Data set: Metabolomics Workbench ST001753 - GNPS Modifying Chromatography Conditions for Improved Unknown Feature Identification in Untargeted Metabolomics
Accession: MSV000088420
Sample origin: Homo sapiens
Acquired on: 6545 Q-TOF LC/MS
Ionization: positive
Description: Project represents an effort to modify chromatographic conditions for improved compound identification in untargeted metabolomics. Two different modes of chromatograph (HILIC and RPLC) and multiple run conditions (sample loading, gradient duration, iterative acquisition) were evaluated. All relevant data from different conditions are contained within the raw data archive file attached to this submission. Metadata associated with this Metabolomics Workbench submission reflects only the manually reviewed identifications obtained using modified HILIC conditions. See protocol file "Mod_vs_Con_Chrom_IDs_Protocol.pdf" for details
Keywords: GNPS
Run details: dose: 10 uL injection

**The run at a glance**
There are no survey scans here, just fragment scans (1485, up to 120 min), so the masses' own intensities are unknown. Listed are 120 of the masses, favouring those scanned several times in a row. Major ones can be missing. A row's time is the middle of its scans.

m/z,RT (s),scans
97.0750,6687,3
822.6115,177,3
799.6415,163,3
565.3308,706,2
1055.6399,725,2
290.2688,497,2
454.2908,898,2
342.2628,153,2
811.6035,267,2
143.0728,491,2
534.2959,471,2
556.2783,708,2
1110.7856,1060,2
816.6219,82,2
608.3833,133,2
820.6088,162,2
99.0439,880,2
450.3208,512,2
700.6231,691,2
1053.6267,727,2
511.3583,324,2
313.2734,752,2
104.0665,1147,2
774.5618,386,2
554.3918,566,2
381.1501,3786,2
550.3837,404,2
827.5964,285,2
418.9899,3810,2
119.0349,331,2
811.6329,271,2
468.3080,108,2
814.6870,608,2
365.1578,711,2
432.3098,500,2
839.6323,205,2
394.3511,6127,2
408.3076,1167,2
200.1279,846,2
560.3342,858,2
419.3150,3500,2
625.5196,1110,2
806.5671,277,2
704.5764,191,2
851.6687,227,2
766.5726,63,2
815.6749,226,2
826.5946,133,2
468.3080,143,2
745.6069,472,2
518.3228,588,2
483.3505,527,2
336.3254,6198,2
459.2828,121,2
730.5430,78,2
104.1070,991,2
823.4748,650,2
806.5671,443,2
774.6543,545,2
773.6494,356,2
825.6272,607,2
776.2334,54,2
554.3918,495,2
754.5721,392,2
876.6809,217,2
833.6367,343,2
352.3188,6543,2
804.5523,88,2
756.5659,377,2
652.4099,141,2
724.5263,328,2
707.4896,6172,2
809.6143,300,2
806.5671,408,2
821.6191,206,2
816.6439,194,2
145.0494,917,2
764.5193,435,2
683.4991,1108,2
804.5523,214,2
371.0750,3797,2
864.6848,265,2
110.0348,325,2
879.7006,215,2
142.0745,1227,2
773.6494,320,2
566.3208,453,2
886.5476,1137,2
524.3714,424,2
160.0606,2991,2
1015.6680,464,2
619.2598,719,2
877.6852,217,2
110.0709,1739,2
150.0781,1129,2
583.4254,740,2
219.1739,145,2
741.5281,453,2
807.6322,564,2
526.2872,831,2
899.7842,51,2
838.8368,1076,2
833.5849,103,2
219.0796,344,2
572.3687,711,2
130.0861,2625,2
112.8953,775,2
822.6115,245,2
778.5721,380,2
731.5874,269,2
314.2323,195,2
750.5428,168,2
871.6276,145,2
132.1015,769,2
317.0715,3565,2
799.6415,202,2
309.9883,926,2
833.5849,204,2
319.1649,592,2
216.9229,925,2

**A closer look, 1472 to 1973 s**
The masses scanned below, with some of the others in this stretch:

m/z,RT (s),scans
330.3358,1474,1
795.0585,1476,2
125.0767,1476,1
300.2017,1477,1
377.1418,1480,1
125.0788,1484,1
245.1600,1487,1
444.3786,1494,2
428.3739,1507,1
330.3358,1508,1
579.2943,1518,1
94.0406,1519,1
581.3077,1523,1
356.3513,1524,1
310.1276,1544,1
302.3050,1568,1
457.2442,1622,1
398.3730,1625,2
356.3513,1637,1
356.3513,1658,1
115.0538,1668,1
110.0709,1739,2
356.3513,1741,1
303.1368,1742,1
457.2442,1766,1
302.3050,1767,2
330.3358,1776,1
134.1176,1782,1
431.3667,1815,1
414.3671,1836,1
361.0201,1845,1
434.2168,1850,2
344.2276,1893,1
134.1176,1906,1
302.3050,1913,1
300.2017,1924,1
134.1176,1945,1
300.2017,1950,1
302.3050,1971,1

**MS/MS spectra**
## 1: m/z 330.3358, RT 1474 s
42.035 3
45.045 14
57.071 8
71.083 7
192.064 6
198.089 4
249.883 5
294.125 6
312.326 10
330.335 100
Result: The ion is C20H44NO2+.

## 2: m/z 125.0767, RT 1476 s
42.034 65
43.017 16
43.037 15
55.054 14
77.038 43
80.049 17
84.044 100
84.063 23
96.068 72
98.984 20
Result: Not annotated.

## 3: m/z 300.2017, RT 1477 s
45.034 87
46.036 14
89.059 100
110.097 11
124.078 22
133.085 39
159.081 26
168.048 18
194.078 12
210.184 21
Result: Tentative composition C12H30NO7+. This ion alone may not settle the call.

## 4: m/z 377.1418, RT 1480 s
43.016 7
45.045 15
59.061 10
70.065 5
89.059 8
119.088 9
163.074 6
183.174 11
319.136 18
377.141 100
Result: Low-mass fragments fit 89.059 C4H9O2+, 70.065 C4H8N+, 59.061 C2H7N2+. Often a marker: 89.059 (polyethylene glycol unit), 70.065 (proline immonium); isomers are possible.

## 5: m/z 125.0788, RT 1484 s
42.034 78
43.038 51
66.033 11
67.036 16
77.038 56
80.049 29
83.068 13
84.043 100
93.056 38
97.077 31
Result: Mass differences fit C2H2O to 83.068. Low-mass fragments fit 42.034 C2H4N+.

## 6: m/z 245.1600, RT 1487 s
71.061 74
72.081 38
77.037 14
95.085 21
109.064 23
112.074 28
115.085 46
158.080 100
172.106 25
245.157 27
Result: Likely formula C10H20N4O3 ([M+H]+, ion C10H21N4O3+). Class: Carboxylic acids and derivatives.
Assigned peaks: 71.061 = C3H7N2+ | 72.081 = C4H10N+ | 95.085 = C7H11+ | 109.064 = C7H9O+

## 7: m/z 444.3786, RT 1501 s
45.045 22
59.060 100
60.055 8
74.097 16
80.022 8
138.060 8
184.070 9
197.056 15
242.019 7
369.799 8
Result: Formula candidates: C24H50N3O4+ 0.52. Top candidate: [M+H]+ of C24H49N3O4. If C24H50N3O4+: fragments: 74.097 C4H12N+, 59.060 C2H7N2+.

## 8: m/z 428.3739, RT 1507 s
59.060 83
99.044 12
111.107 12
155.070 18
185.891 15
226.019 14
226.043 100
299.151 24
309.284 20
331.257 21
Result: Low-mass fragments fit 155.070 C8H11O3+, 99.044 C5H7O2+, 59.060 C2H7N2+.

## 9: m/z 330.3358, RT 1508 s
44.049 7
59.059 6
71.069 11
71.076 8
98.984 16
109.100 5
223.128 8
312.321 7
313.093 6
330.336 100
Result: Tentative composition C20H44NO2+.

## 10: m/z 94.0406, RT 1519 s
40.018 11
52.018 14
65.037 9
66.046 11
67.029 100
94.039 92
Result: Mass differences fit HCN to 67.029, CO to 66.046. Low-mass fragments fit 67.029 C3H3N2+, 52.018 C3H2N+, 40.018 C2H2N+.

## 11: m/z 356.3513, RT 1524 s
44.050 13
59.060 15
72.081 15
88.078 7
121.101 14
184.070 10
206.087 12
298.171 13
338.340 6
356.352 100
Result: Mass differences fit H2O to 338.340. Low-mass fragments fit 121.101 C9H13+, 72.081 C4H10N+, 59.060 C2H7N2+, 44.050 C2H6N+.

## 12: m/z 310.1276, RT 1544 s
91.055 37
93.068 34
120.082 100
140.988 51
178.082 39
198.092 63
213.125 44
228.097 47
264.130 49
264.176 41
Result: Tentative composition C15H20NO6+.

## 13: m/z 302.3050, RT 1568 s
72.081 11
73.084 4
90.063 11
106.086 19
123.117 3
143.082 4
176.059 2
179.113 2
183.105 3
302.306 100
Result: The ion is C18H40NO2+.
Assigned peaks: 72.081 = C4H10N+ | 106.086 = C4H12NO2+ | 123.117 = C9H15+ | 302.306 = precursor

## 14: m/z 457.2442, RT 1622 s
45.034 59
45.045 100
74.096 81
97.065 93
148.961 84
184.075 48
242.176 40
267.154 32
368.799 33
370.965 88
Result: Low-mass fragments fit 97.065 C6H9O+, 74.096 C4H12N+, 45.034 C2H5O+.

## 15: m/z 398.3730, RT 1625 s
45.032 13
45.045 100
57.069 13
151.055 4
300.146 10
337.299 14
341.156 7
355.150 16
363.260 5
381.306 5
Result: Formula candidates: C23H48N3O2+ 0.23. Low-mass fragments fit 57.069 C4H9+.

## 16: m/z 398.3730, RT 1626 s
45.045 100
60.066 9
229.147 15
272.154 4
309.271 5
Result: Formula candidates: C23H48N3O2+ 0.15.

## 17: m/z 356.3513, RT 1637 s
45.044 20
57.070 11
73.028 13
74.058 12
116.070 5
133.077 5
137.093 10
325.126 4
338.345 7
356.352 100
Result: Tentative composition C22H46NO2+.

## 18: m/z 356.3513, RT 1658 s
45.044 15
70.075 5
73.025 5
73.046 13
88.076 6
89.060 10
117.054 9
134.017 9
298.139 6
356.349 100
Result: Low-mass fragments fit 117.054 C5H9O3+, 89.060 C4H9O2+, 88.076 C4H10NO+. Often a marker: 89.060 (polyethylene glycol unit); isomers are possible.

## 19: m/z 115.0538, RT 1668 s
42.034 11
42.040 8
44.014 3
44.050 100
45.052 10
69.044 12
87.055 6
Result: No confident match or formula.

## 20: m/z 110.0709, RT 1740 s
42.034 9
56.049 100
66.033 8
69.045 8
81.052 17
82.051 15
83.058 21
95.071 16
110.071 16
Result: Likely formula C5H7N3 ([M+H]+, ion C5H8N3+).
Structure candidates for C5H7N3 [M+H]+, most likely first: 2-(1H-imidazol-5-yl)ethenamine, NC=Cc1cnc[nH]1, p=7% | 3,4-diaminopyridine, N=c1cc[nH]cc1N, p=6% | 5-ethenyl-1H-imidazol-4-amine, C=Cc1[nH]cnc1N, p=3% | something else, p=84%
Assigned peaks: 42.034 = C2H4N+ loss of C3H4N2 | 56.049 = C3H6N+ loss of C2H2N2 | 66.033 = C4H4N+ loss of CH4N2 | 69.045 = C3H5N2+ loss of C2H3N | 110.071 = precursor

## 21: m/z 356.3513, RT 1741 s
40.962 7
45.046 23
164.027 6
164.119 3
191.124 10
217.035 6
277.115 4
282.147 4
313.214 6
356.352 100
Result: Tentative composition C22H46NO2+.

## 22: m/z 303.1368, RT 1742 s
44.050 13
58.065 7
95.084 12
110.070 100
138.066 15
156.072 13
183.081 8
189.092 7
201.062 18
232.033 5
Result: Low-mass fragments fit 58.065 C3H8N+, 44.050 C2H6N+.

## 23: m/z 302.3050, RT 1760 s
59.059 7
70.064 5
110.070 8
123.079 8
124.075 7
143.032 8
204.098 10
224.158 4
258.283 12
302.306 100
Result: Likely formula C18H39NO2 ([M+H]+, ion C18H40NO2+).

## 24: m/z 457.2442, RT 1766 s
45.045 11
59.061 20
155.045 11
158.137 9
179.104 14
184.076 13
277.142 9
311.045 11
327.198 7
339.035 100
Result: Low-mass fragments fit 155.045 C6H7N2O3+, 59.061 C2H7N2+.

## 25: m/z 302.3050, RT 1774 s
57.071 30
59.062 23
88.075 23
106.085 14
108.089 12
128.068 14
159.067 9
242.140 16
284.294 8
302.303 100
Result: Mass differences fit H2O to 284.294. Low-mass fragments fit 88.075 C4H10NO+.

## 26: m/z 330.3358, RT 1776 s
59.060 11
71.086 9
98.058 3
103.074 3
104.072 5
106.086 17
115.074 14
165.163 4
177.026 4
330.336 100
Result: The ion is C20H44NO2+.

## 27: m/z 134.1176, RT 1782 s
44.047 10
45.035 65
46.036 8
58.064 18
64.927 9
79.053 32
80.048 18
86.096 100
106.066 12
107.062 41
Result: Tentative composition C6H16NO2+. This spectrum alone may not be enough to confirm it.

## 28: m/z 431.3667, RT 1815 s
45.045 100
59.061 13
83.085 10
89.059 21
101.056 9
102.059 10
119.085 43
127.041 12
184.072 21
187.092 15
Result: Low-mass fragments fit 119.085 C9H11+, 83.085 C6H11+, 59.061 C2H7N2+.

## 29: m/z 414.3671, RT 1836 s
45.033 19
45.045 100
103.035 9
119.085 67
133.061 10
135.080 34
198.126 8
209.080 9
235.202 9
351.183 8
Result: Formula candidates: C23H48N3O3+ 0.17. Low-mass fragments fit 135.080 C9H11O+, 119.085 C9H11+, 45.033 C2H5O+.

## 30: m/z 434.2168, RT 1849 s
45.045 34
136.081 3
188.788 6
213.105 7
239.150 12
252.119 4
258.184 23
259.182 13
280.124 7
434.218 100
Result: Tentative composition C23H32NO7+. This scan alone may not settle the call.

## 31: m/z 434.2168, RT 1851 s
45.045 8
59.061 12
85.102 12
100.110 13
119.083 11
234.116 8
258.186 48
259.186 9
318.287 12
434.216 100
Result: [M+H]+ of C23H31NO7; a weak lead is dextrorphan O-glucuronide, CN1CCC23CCCCC2C1Cc1ccc(OC2OC(C(=O)O)C(O)C(O)C2O)cc13 or something close to it.

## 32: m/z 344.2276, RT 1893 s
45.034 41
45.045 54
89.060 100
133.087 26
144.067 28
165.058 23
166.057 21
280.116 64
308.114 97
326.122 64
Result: Tentatively heptaethylene glycol, OCCOCCOCCOCCOCCOCCOCCO (C14H30O8, [M+NH4]+). Some main peaks are unassigned, so the spectrum may be mixed.

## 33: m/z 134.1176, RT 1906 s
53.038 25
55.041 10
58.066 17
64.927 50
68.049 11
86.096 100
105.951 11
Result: Likely formula C6H15NO2 ([M+H]+, ion C6H16NO2+).
Assigned peaks: 53.038 = C4H5+ | 68.049 = C4H6N+ | 86.096 = C5H12N+ loss of CH4O2

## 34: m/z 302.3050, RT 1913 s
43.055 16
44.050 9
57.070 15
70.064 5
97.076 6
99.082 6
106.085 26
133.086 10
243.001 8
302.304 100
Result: Likely formula C18H39NO2 ([M+H]+, ion C18H40NO2+).

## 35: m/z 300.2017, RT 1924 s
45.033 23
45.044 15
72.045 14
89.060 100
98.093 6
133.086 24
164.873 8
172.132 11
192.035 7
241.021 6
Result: Tentatively Hexaethylene glycol, OCCOCCOCCOCCOCCOCCO (C12H26O7, [M+NH4]+). This ion alone may not settle the call.
Assigned peaks: 45.033 = C2H5O+ | 89.060 = C4H9O2+ | 133.086 = C6H13O3+

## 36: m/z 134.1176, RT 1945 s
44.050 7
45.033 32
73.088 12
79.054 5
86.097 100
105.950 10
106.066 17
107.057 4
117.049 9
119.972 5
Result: Formula candidates: C6H16NO2+ 0.42. Low-mass fragments fit 86.097 C5H12N+, 45.033 C2H5O+, 44.050 C2H6N+. Often a marker: 86.097 (leucine or isoleucine immonium); isomers are possible.

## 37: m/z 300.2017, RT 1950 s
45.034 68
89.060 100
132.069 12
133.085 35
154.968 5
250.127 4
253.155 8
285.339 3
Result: [M+NH4]+ of C12H26O7: Hexaethylene glycol, OCCOCCOCCOCCOCCOCCO.
Structure candidates for C12H26O7 [M+NH4]+, most likely first: Hexaethylene glycol, OCCOCCOCCOCCOCCOCCO, p=90% | something else, p=10%
Assigned peaks: 45.034 = C2H5O+ | 89.060 = C4H9O2+ | 133.085 = C6H13O3+

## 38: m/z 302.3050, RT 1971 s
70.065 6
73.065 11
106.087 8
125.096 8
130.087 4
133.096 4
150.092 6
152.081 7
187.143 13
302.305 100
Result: The ion is C18H40NO2+.

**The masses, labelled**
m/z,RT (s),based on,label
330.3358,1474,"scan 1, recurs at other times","probably C20H44NO2+ (perhaps background, or a peak's tail)"
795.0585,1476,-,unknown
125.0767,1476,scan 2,unknown
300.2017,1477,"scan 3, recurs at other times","tentatively C12H30NO7+ (perhaps background, or a peak's tail)"
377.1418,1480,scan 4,unknown
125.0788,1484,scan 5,unknown
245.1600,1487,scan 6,probably C10H20N4O3 [M+H]+
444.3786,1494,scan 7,unknown
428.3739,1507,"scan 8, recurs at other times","unknown (perhaps background, or a peak's tail)"
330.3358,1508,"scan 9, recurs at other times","tentatively C20H44NO2+ (perhaps background, or a peak's tail)"
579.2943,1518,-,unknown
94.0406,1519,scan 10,unknown
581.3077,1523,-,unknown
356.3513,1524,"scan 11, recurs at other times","unknown (perhaps background, or a peak's tail)"
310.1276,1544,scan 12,tentatively C15H20NO6+
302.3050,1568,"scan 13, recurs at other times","C18H40NO2+ (perhaps background, or a peak's tail)"
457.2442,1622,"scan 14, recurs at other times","unknown (perhaps background, or a peak's tail)"
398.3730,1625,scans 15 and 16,unknown
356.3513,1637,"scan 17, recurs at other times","tentatively C22H46NO2+ (perhaps background, or a peak's tail)"
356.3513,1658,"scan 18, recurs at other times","unknown (perhaps background, or a peak's tail)"
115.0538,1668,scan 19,unknown
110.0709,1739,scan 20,probably C5H7N3 [M+H]+
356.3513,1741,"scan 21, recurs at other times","tentatively C22H46NO2+ (perhaps background, or a peak's tail)"
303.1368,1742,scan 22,unknown
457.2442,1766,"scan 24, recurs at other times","unknown (perhaps background, or a peak's tail)"
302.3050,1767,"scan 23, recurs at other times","probably C18H39NO2 [M+H]+ (perhaps background, or a peak's tail)"
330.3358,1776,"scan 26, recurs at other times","probably C20H44NO2+ (perhaps background, or a peak's tail)"
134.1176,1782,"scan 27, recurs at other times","tentatively C6H16NO2+ (perhaps background, or a peak's tail)"
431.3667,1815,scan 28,unknown
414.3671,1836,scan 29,unknown
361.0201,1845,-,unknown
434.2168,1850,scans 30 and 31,"tentatively dextrorphan O-glucuronide or an isomer, C23H31NO7 [M+H]+"
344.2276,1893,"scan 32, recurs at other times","tentatively heptaethylene glycol, C14H30O8 [M+NH4]+ (the spectrum may be mixed), usually a lab contaminant (perhaps background, or a peak's tail)"
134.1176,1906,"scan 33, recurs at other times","probably C6H15NO2 [M+H]+ (perhaps background, or a peak's tail)"
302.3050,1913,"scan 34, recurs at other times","probably C18H39NO2 [M+H]+ (perhaps background, or a peak's tail)"
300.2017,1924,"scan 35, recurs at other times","tentatively Hexaethylene glycol, C12H26O7 [M+NH4]+, usually a lab contaminant (perhaps background, or a peak's tail)"
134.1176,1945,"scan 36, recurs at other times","unknown (perhaps background, or a peak's tail)"
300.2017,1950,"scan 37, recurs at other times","Hexaethylene glycol, C12H26O7 [M+NH4]+, usually a lab contaminant (perhaps background, or a peak's tail)"
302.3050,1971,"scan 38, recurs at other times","probably C18H40NO2+ (perhaps background, or a peak's tail)"